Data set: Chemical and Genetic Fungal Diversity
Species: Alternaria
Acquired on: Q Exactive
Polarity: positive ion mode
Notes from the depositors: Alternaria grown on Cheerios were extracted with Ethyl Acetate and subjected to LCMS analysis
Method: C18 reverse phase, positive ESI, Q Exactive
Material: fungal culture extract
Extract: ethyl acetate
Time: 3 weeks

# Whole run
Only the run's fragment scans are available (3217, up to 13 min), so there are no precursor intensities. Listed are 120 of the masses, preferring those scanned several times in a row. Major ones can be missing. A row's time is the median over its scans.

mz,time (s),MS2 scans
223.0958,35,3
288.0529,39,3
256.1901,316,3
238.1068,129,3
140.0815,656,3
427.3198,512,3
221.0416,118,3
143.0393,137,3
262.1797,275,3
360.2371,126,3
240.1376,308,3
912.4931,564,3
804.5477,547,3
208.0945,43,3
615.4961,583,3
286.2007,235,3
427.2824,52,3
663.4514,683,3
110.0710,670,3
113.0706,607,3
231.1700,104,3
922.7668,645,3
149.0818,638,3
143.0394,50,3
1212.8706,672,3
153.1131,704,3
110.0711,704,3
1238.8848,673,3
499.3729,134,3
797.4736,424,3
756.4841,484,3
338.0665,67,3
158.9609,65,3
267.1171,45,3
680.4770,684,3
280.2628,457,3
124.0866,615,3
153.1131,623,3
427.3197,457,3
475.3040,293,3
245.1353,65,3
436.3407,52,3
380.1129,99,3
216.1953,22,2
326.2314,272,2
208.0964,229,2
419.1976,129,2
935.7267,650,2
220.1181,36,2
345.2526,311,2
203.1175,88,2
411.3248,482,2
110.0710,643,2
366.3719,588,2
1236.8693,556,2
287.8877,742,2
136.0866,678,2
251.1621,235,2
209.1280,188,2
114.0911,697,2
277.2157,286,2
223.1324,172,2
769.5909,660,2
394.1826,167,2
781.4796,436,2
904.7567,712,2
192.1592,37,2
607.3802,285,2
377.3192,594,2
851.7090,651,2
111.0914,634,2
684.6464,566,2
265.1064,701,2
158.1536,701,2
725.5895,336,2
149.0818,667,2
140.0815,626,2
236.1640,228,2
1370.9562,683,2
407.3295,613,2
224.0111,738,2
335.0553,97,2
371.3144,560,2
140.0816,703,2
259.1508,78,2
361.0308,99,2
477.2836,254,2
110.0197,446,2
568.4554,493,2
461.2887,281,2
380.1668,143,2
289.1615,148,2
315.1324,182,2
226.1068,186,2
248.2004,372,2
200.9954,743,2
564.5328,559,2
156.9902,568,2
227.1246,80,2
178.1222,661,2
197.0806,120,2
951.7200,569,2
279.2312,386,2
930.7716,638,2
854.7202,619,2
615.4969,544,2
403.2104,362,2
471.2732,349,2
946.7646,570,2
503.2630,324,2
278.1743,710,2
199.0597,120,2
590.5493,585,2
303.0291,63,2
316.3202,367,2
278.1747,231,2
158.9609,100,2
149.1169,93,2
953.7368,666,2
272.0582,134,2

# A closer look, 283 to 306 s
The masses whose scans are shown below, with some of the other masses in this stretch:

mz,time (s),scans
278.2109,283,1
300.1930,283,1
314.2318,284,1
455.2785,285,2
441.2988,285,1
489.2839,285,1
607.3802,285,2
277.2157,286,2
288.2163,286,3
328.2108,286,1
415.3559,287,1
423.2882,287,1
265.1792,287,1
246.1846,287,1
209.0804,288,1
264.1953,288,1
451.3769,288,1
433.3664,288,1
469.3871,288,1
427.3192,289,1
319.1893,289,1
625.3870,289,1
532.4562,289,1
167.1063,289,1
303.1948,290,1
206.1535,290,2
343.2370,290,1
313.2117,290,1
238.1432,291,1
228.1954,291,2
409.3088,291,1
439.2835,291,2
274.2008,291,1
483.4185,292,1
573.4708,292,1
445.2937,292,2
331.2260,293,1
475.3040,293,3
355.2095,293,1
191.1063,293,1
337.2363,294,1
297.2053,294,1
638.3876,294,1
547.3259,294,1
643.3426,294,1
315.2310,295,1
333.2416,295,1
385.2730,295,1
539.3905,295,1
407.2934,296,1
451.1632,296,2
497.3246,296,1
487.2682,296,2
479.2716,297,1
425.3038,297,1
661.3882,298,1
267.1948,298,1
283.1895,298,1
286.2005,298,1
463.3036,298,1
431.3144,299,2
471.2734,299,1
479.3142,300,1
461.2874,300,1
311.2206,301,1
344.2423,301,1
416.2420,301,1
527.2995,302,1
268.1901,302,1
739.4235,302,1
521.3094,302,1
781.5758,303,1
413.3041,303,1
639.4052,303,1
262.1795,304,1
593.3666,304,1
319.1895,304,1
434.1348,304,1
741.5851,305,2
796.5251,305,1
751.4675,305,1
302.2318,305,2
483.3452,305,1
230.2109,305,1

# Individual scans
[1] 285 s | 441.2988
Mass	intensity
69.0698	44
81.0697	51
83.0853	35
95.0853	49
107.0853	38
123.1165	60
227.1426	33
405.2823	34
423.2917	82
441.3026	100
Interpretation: By mass alone: 123.1165 C9H15+, 107.0853 C8H11+, 95.0853 C7H11+, 83.0853 C6H11+, 81.0697 C6H9+, 69.0698 C5H9+.

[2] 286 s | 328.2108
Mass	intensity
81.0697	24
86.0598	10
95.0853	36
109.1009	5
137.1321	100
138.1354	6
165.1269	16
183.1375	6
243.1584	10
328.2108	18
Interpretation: Composition C17H30NO5+; not identified further. Estimated probability 0.99.
Peak formulas, by exact mass:
  328.2108 C17H30NO5+ precursor
  243.1584 C13H23O4+
  183.1375 C11H19O2+
  165.1269 C11H17O+
  137.1321 C10H17+
  109.1009 C8H13+
  95.0853 C7H11+
  86.0598 C4H8NO+
  81.0697 C6H9+

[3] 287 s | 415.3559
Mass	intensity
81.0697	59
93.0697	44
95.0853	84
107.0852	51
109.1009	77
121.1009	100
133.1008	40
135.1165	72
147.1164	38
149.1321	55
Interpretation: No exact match. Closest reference: 24(S)-hydroxycholesterol, CC(C)C(O)CCC(C)C1CCC2C3CC=C4CC(O)CCC4(C)C3CCC12C ([M+H-H2O]+ 385.3465), shifted by +30.0106 (+CH2O). That gives C28H47O2+.
Peak formulas, by exact mass:
  149.1321 C11H17+
  147.1164 C11H15+
  135.1165 C10H15+
  133.1008 C10H13+
  109.1009 C8H13+
  107.0852 C8H11+
  95.0853 C7H11+
  93.0697 C7H9+
  81.0697 C6H9+

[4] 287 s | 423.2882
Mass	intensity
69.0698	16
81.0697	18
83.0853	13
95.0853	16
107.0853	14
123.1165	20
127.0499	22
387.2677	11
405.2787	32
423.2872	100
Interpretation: Composition C28H39O3+; not identified further. Estimated probability 1.00.
Peak formulas, by exact mass:
  423.2872 C28H39O3+ precursor
  405.2787 C28H37O2+
  387.2677 C28H35O+
  123.1165 C9H15+
  107.0853 C8H11+
  95.0853 C7H11+
  83.0853 C6H11+
  81.0697 C6H9+
  69.0698 C5H9+

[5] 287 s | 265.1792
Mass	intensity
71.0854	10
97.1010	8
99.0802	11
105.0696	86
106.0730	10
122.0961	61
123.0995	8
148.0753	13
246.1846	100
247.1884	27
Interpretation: Composition C16H25O3+; not identified further. Much of the strong signal is not assigned to this ion.

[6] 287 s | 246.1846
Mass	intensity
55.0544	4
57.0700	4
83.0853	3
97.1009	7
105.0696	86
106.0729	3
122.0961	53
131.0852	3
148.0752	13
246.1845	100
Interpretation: Composition C16H24NO+; not identified further. Estimated probability 1.00.
Peak formulas, by exact mass:
  246.1845 C16H24NO+ precursor
  148.0752 C9H10NO+
  122.0961 C8H12N+
  105.0696 C8H9+
  97.1009 C7H13+
  57.0700 C4H9+
  55.0544 C4H7+

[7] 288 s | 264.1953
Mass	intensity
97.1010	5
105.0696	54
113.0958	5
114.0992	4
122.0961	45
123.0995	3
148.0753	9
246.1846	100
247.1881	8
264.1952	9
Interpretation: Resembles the [M+H]+ spectrum of 3-hydroxylauroyl phenethylamine (CCCCCCCCCC(O)CC(=O)NCCc1ccccc1, m/z 320.2584); the precursor differs by -C4H8. That gives C16H25NO2 ([M+H]+). Reads as C4H8 fewer (shorter chain). Treat the relationship as a lead only.
Peak formulas, by exact mass:
  264.1952 C16H26NO2+ precursor
  246.1846 C16H24NO+
  148.0753 C9H10NO+
  122.0961 C8H12N+
  105.0696 C8H9+
  97.1010 C7H13+

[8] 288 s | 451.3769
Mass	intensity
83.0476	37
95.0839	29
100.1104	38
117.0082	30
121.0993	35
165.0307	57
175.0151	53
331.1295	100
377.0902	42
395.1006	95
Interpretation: Composition C28H51O4+; not identified further. A better scan would help confirm this. Much of the strong signal is not assigned to this ion.

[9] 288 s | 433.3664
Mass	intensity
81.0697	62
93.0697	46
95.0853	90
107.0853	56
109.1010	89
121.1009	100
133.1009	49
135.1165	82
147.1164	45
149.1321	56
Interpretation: Composition C28H49O3+; not identified further. Estimated probability 0.98.
Peak formulas, by exact mass:
  149.1321 C11H17+
  147.1164 C11H15+
  135.1165 C10H15+
  133.1009 C10H13+
  109.1010 C8H13+
  107.0853 C8H11+
  95.0853 C7H11+
  93.0697 C7H9+
  81.0697 C6H9+

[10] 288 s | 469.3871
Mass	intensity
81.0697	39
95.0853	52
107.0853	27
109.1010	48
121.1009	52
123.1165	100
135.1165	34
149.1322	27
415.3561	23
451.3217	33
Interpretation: Best ion formula, uncertain: C28H53O5+. Another ion of the same compound would help confirm this. Estimated probability 0.72.
Peak formulas, by exact mass:
  415.3561 C28H47O2+
  149.1322 C11H17+
  135.1165 C10H15+
  123.1165 C9H15+
  109.1010 C8H13+
  107.0853 C8H11+
  95.0853 C7H11+
  81.0697 C6H9+

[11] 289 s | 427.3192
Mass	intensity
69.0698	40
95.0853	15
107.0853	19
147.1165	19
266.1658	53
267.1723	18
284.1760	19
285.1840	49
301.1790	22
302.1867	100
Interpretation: Best ion formula, uncertain: C28H43O3+. Estimated probability 0.88. Class: Steroids and steroid derivatives.
Peak formulas, by exact mass:
  302.1867 C19H26O3+•
  301.1790 C19H25O3+
  285.1840 C19H25O2+
  284.1760 C19H24O2+•
  266.1658 C19H22O+•
  147.1165 C11H15+
  107.0853 C8H11+
  95.0853 C7H11+
  69.0698 C5H9+

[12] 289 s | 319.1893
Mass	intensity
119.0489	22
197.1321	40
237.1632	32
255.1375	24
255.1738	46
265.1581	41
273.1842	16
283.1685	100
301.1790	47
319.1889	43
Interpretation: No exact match. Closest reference: Zaluzanin C, 15-hydroxy, C=C1C(=O)OC2C1CCC(=C)C1CC(O)C(CO)C12 ([M+H]+ 265.1434), shifted by +54.0470 (+C4H6). So [M+H]+ of C19H26O4. The formula is firmer than the structure.
Peak formulas, by exact mass:
  319.1889 C19H27O4+ precursor
  301.1790 C19H25O3+
  283.1685 C19H23O2+
  273.1842 C18H25O2+
  265.1581 C19H21O+
  255.1738 C18H23O+
  237.1632 C18H21+
  197.1321 C15H17+

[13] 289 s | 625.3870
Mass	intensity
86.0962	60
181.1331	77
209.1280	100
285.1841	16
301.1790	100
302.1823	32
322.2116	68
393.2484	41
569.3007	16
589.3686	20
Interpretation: Best ion formula, uncertain: C30H53N6O8+. Estimated probability 0.65.
Peak formulas, by exact mass:
  589.3686 C30H49N6O6+
  322.2116 C17H28N3O3+
  301.1790 C19H25O3+
  285.1841 C19H25O2+
  209.1280 C11H17N2O2+
  181.1331 C10H17N2O+
  86.0962 C5H12N+

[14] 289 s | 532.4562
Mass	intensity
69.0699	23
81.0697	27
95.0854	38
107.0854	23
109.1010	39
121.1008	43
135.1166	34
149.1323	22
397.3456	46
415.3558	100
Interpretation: Ranked ion formulas (unconfirmed): C30H62NO6+, score 0.84. If right, neutral C30H58O6, [M+NH4]+. If C30H62NO6+: assigned product ions: 415.3558 C28H47O2+, 149.1323 C11H17+, 135.1166 C10H15+, 109.1010 C8H13+, 107.0854 C8H11+, 95.0854 C7H11+, 81.0697 C6H9+, 69.0699 C5H9+.

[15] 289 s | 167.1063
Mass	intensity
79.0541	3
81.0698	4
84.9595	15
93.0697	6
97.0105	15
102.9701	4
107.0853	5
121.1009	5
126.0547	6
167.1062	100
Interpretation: Composition C10H15O2+; not identified further.

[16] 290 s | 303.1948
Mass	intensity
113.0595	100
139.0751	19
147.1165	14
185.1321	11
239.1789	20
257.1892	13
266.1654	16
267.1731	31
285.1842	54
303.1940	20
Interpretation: Composition C19H27O3+; not identified further. Estimated probability 1.00.
Peak formulas, by exact mass:
  303.1940 C19H27O3+ precursor
  285.1842 C19H25O2+
  267.1731 C19H23O+
  266.1654 C19H22O+•
  257.1892 C18H25O+
  239.1789 C18H23+
  185.1321 C14H17+
  147.1165 C11H15+
  139.0751 C8H11O2+
  113.0595 C6H9O2+

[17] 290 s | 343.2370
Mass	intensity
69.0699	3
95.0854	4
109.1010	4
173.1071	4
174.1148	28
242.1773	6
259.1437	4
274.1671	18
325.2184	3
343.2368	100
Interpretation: Best ion formula, uncertain: C21H31N2O2+. Estimated probability 0.59.
Peak formulas, by exact mass:
  343.2368 C21H31N2O2+ precursor
  274.1671 C16H22N2O2+•
  259.1437 C15H19N2O2+
  242.1773 C16H22N2+•
  174.1148 C11H14N2+•
  173.1071 C11H13N2+
  109.1010 C8H13+
  95.0854 C7H11+
  69.0699 C5H9+

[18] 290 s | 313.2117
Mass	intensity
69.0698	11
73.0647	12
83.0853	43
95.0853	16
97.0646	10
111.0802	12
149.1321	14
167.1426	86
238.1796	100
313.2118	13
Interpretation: Composition C16H29N2O4+; not identified further. Estimated probability 0.97. Class: Carboxylic acids and derivatives.
Peak formulas, by exact mass:
  313.2118 C16H29N2O4+ precursor
  238.1796 C14H24NO2+
  167.1426 C11H19O+
  149.1321 C11H17+
  111.0802 C7H11O+
  97.0646 C6H9O+
  95.0853 C7H11+
  83.0853 C6H11+
  73.0647 C4H9O+
  69.0698 C5H9+

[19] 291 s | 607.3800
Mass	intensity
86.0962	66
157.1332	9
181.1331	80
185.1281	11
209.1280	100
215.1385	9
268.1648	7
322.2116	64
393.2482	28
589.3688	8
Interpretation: Best ion formula, uncertain: C30H51N6O7+. Estimated probability 0.68.
Peak formulas, by exact mass:
  589.3688 C30H49N6O6+
  393.2482 C20H33N4O4+
  322.2116 C17H28N3O3+
  268.1648 C13H22N3O3+
  215.1385 C10H19N2O3+
  209.1280 C11H17N2O2+
  185.1281 C9H17N2O2+
  181.1331 C10H17N2O+
  157.1332 C8H17N2O+
  86.0962 C5H12N+
Candidates for C30H50N6O7 [M+H]+, with the chance of each:
  fusahexin, CC(C)CC1NC(=O)C(C)NC(=O)C(CC(C)C)NC(=O)C(CC(C)C)NC(=O)C2CCC3OC(C)C(NC1=O)C(=O)N32, p=10%
  CCC(C)C1NC(=O)C2CC=CN2C(=O)C(C(C)O)NC(=O)C(CC(C)C)NC(=O)C(C)NC(=O)C(CC(C)C)NC1=O (in silico), p=7%
  other, p=83%

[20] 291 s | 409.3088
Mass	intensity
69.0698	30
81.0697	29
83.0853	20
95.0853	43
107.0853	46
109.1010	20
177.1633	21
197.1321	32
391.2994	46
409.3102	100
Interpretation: Composition C28H41O2+; not identified further. Another ion of the same compound would help confirm this. Estimated probability 0.92.
Peak formulas, by exact mass:
  409.3102 C28H41O2+ precursor
  391.2994 C28H39O+
  197.1321 C15H17+
  177.1633 C13H21+
  109.1010 C8H13+
  107.0853 C8H11+
  95.0853 C7H11+
  83.0853 C6H11+
  81.0697 C6H9+
  69.0698 C5H9+

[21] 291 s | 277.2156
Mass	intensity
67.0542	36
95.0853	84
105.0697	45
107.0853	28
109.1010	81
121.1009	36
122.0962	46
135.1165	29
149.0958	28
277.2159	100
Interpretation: Composition C18H29O2+; not identified further. Estimated probability 1.00.
Peak formulas, by exact mass:
  277.2159 C18H29O2+ precursor
  149.0958 C10H13O+
  135.1165 C10H15+
  109.1010 C8H13+
  107.0853 C8H11+
  105.0697 C8H9+
  95.0853 C7H11+
  67.0542 C5H7+

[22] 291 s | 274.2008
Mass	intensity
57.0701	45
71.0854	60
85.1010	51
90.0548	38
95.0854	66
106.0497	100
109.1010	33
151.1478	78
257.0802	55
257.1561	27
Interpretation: C14H28NO4+; most likely C14H27NO4 as [M+H]+. No structure assigned. Estimated probability 0.99. Class: Carboxylic acids and derivatives.
Peak formulas, by exact mass:
  151.1478 C11H19+
  109.1010 C8H13+
  106.0497 C3H8NO3+
  95.0854 C7H11+
  90.0548 C3H8NO2+
  85.1010 C6H13+
  71.0854 C5H11+
  57.0701 C4H9+

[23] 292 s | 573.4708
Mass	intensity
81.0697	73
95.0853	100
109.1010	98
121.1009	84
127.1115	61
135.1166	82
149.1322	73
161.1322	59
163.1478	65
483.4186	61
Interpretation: Ranked ion formulas (unconfirmed): C33H65O7+, score 0.85. If right, neutral C33H64O7, [M+H]+. If C33H65O7+: fragments: 483.4186 C33H55O2+, 163.1478 C12H19+, 161.1322 C12H17+, 149.1322 C11H17+, 135.1166 C10H15+, 127.1115 C8H15O+, 109.1010 C8H13+, 95.0853 C7H11+, 81.0697 C6H9+.

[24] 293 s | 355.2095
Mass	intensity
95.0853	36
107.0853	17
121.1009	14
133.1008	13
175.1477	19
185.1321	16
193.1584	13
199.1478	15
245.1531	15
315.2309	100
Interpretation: Composition C19H31O6+; not identified further. Estimated probability 0.99.
Peak formulas, by exact mass:
  245.1531 C16H21O2+
  193.1584 C13H21O+
  185.1321 C14H17+
  175.1477 C13H19+
  133.1008 C10H13+
  107.0853 C8H11+
  95.0853 C7H11+

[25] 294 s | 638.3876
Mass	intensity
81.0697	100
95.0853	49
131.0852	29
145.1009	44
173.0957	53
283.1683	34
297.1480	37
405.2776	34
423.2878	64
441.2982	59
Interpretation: By mass alone: 145.1009 C11H13+, 131.0852 C10H11+, 95.0853 C7H11+, 81.0697 C6H9+. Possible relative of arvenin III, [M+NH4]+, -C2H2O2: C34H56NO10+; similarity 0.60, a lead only.

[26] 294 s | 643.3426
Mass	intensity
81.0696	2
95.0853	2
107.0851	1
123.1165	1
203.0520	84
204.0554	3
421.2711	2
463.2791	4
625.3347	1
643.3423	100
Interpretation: No annotation.

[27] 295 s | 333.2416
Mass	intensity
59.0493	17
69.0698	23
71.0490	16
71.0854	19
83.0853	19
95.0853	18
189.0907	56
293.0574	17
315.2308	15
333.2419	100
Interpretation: Composition C21H33O3+; not identified further. Estimated probability 1.00.
Peak formulas, by exact mass:
  333.2419 C21H33O3+ precursor
  315.2308 C21H31O2+
  189.0907 C12H13O2+
  95.0853 C7H11+
  83.0853 C6H11+
  71.0854 C5H11+
  71.0490 C4H7O+
  69.0698 C5H9+
  59.0493 C3H7O+

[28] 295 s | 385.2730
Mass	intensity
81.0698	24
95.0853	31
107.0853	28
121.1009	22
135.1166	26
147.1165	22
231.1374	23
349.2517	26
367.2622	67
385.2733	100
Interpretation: Composition C25H37O3+; not identified further. Estimated probability 1.00.
Peak formulas, by exact mass:
  385.2733 C25H37O3+ precursor
  367.2622 C25H35O2+
  349.2517 C25H33O+
  231.1374 C15H19O2+
  147.1165 C11H15+
  135.1166 C10H15+
  107.0853 C8H11+
  95.0853 C7H11+
  81.0698 C6H9+

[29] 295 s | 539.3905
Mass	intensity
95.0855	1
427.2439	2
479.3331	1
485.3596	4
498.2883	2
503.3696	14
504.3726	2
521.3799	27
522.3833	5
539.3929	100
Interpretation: Neutral losses: H2O to 521.3799, 2 H2O to 503.3696, 3 H2O to 485.3596. Ranked ion formulas (unconfirmed): C29H56NaO7+, score 0.87. If right, neutral C29H56O7, [M+Na]+. If C29H56NaO7+: peaks explained: 521.3799 C29H54NaO6+, 479.3331 C26H48NaO6+.

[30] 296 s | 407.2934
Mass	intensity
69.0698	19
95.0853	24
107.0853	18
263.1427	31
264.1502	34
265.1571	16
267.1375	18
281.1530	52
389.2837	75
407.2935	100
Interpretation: Best ion formula, uncertain: C28H39O2+. Estimated probability 0.78.
Peak formulas, by exact mass:
  407.2935 C28H39O2+ precursor
  389.2837 C28H37O+
  281.1530 C19H21O2+
  267.1375 C18H19O2+
  265.1571 C19H21O+
  264.1502 C19H20O+•
  263.1427 C19H19O+
  107.0853 C8H11+
  95.0853 C7H11+
  69.0698 C5H9+

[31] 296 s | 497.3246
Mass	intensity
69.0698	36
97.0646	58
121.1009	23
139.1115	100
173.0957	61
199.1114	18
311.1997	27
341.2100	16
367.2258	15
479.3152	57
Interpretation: Composition C31H45O5+; not identified further. Estimated probability 1.00.
Peak formulas, by exact mass:
  479.3152 C31H43O4+
  367.2258 C24H31O3+
  341.2100 C22H29O3+
  311.1997 C21H27O2+
  199.1114 C14H15O+
  173.0957 C12H13O+
  139.1115 C9H15O+
  97.0646 C6H9O+
  69.0698 C5H9+

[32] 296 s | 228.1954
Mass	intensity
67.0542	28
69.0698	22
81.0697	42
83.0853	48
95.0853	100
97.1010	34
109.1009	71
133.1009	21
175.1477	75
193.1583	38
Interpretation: Composition C13H26NO2+; not identified further. Estimated probability 1.00. Class: Fatty Acyls.
Peak formulas, by exact mass:
  193.1583 C13H21O+
  175.1477 C13H19+
  133.1009 C10H13+
  109.1009 C8H13+
  97.1010 C7H13+
  95.0853 C7H11+
  83.0853 C6H11+
  81.0697 C6H9+
  69.0698 C5H9+
  67.0542 C5H7+

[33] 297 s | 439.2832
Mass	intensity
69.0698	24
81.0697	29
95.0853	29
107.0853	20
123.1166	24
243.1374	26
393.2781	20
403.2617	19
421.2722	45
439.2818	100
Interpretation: Composition C28H39O4+; not identified further. Estimated probability 1.00.
Peak formulas, by exact mass:
  439.2818 C28H39O4+ precursor
  421.2722 C28H37O3+
  403.2617 C28H35O2+
  393.2781 C27H37O2+
  243.1374 C16H19O2+
  123.1166 C9H15+
  107.0853 C8H11+
  95.0853 C7H11+
  81.0697 C6H9+
  69.0698 C5H9+

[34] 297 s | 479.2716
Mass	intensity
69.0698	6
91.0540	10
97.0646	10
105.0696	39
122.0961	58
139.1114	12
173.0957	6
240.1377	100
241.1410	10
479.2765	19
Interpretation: Possibly a dimer of the ion at 240.1377. By mass alone: 139.1114 C9H15O+, 122.0961 C8H12N+, 105.0696 C8H9+, 97.0646 C6H9O+, 91.0540 C7H7+, 69.0698 C5H9+.

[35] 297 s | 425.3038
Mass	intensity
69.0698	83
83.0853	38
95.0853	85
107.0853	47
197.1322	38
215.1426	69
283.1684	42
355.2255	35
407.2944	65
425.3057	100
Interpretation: Composition C28H41O3+; not identified further. Estimated probability 1.00. Class: Steroids and steroid derivatives.
Peak formulas, by exact mass:
  425.3057 C28H41O3+ precursor
  407.2944 C28H39O2+
  355.2255 C23H31O3+
  283.1684 C19H23O2+
  215.1426 C15H19O+
  197.1322 C15H17+
  107.0853 C8H11+
  95.0853 C7H11+
  83.0853 C6H11+
  69.0698 C5H9+

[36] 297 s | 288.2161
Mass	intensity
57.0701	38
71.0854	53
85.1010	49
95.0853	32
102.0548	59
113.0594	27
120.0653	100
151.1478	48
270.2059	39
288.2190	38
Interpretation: Composition C15H30NO4+; not identified further. Estimated probability 1.00. Class: Carboxylic acids and derivatives.
Peak formulas, by exact mass:
  288.2190 C15H30NO4+ precursor
  270.2059 C15H28NO3+
  151.1478 C11H19+
  120.0653 C4H10NO3+
  113.0594 C6H9O2+
  102.0548 C4H8NO2+
  95.0853 C7H11+
  85.1010 C6H13+
  71.0854 C5H11+
  57.0701 C4H9+

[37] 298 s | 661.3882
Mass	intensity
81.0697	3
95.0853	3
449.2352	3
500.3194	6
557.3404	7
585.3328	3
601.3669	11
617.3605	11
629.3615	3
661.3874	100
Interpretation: C31H54N6NaO8+; most likely C31H54N6O8 as [M+Na]+. No structure assigned. Estimated probability 0.88.
Peak formulas, by exact mass:
  661.3874 C31H54N6NaO8+ precursor
  629.3615 C30H50N6NaO7+
  617.3605 C29H50N6NaO7+
  601.3669 C29H50N6NaO6+
  557.3404 C27H46N6NaO5+
  95.0853 C7H11+
  81.0697 C6H9+

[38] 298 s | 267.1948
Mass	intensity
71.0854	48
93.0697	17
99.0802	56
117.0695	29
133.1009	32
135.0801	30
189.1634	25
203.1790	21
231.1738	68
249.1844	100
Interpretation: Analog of FA 18:2;O; mass difference -30.0470, -C2H6. That gives C16H26O3 ([M+H]+). The scaffold is a hypothesis.
Peak formulas, by exact mass:
  249.1844 C16H25O2+
  231.1738 C16H23O+
  203.1790 C15H23+
  135.0801 C9H11O+
  133.1009 C10H13+
  117.0695 C9H9+
  99.0802 C6H11O+
  93.0697 C7H9+

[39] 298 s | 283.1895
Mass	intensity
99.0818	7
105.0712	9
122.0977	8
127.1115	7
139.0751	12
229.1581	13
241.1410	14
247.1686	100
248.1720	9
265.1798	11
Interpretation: Composition C16H27O4+; not identified further. Estimated probability 0.99.
Peak formulas, by exact mass:
  265.1798 C16H25O3+
  247.1686 C16H23O2+
  229.1581 C16H21O+
  139.0751 C8H11O2+
  127.1115 C8H15O+

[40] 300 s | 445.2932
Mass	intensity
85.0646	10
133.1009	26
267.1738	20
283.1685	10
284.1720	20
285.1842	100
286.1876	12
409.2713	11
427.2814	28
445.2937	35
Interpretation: Composition C27H41O5+; not identified further. Estimated probability 0.99.
Peak formulas, by exact mass:
  445.2937 C27H41O5+ precursor
  409.2713 C27H37O3+
  285.1842 C19H25O2+
  283.1685 C19H23O2+
  267.1738 C19H23O+
  133.1009 C10H13+
  85.0646 C5H9O+

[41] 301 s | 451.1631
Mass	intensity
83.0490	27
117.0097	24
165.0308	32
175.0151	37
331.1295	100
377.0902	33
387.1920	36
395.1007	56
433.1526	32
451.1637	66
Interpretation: Best ion formula, uncertain: C19H33O8P2+. Estimated probability 0.61.
Peak formulas, by exact mass:
  451.1637 C19H33O8P2+ precursor
  433.1526 C19H31O7P2+
  395.1007 C15H25O8P2+
  377.0902 C15H23O7P2+
  175.0151 C6H8O4P+
  165.0308 C5H10O4P+
  83.0490 C5H7O+

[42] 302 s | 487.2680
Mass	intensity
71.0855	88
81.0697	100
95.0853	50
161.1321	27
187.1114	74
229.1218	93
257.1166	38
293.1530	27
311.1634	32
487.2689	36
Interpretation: Composition C28H39O7+; not identified further. Estimated probability 0.99.
Peak formulas, by exact mass:
  487.2689 C28H39O7+ precursor
  311.1634 C20H23O3+
  293.1530 C20H21O2+
  257.1166 C16H17O3+
  229.1218 C15H17O2+
  187.1114 C13H15O+
  161.1321 C12H17+
  95.0853 C7H11+
  81.0697 C6H9+
  71.0855 C5H11+

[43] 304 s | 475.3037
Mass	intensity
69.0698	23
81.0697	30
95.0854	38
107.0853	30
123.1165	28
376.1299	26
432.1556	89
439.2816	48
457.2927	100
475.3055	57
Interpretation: Composition C28H43O6+; not identified further. Estimated probability 0.94.
Peak formulas, by exact mass:
  475.3055 C28H43O6+ precursor
  457.2927 C28H41O5+
  123.1165 C9H15+
  107.0853 C8H11+
  95.0854 C7H11+
  81.0697 C6H9+
  69.0698 C5H9+

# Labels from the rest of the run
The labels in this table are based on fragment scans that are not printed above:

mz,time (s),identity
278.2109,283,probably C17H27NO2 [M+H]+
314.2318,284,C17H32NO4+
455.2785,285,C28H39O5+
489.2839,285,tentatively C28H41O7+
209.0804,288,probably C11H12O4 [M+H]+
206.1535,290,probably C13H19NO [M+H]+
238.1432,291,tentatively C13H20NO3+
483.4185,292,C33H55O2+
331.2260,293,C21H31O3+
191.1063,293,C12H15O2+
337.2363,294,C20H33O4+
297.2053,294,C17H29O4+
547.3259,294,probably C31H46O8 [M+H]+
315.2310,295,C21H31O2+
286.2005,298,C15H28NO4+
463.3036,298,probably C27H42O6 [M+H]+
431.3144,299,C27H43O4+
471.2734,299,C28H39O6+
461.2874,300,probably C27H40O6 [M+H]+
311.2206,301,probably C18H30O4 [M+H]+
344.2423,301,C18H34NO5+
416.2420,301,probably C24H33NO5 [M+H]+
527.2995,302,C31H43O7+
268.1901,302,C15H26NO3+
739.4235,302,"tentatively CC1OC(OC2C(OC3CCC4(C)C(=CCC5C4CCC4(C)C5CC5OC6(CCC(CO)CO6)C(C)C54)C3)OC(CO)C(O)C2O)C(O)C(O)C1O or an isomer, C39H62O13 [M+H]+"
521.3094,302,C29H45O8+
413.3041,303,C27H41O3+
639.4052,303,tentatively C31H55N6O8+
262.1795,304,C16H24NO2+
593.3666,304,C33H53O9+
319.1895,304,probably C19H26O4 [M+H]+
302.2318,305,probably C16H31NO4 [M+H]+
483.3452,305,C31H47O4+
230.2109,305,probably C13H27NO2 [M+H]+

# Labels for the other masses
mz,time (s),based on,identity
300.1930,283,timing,probably [M+Na]+ of the molecule that gives 278.2109 (C17H27NO2)
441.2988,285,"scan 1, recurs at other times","unknown (perhaps background, or a peak's tail)"
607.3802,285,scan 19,tentatively C30H51N6O7+
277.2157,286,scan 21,C18H29O2+
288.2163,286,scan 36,C15H30NO4+
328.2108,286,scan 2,C17H30NO5+
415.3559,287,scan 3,C28H47O2+
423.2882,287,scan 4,C28H39O3+
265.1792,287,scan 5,probably C16H25O3+ (the spectrum may be mixed)
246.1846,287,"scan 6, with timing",probably [M+H-H2O]+ of the molecule that gives 264.1953 (C16H25NO2)
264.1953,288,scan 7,probably C16H25NO2 [M+H]+
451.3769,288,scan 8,probably C28H51O4+ (the spectrum may be mixed)
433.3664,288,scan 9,C28H49O3+
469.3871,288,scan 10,tentatively C28H53O5+
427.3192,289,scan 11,tentatively C28H43O3+
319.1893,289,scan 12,probably C19H26O4 [M+H]+
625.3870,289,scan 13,tentatively C30H53N6O8+
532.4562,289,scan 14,unknown
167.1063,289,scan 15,probably C10H15O2+
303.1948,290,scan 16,C19H27O3+
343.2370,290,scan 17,tentatively C21H31N2O2+
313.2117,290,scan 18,C16H29N2O4+
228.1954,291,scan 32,C13H26NO2+
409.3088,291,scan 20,probably C28H41O2+
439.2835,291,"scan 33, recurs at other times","C28H39O4+ (perhaps background, or a peak's tail)"
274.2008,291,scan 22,probably C14H27NO4 [M+H]+
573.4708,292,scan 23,unknown
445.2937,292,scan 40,C27H41O5+
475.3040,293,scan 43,C28H43O6+
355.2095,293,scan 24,C19H31O6+
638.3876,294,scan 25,unknown
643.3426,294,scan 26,unknown
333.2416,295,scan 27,C21H33O3+
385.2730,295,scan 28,C25H37O3+
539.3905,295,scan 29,unknown
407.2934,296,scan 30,tentatively C28H39O2+
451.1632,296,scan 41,tentatively C19H33O8P2+
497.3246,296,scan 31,C31H45O5+
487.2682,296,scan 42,C28H39O7+
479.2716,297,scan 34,unknown
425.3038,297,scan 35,C28H41O3+
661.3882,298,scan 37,probably C31H54N6O8 [M+Na]+
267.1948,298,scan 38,probably C16H26O3 [M+H]+
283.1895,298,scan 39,C16H27O4+
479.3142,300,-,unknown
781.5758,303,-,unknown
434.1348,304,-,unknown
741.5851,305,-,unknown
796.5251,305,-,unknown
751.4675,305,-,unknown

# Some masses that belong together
- At 283 s, 2 masses probably come from one molecule, C17H27NO2: 278.2109 [M+H]+ and 300.1930 [M+Na]+.
- At 288 s, 2 masses probably come from one molecule, C16H25NO2: 264.1953 [M+H]+ and 246.1846 [M+H-H2O]+.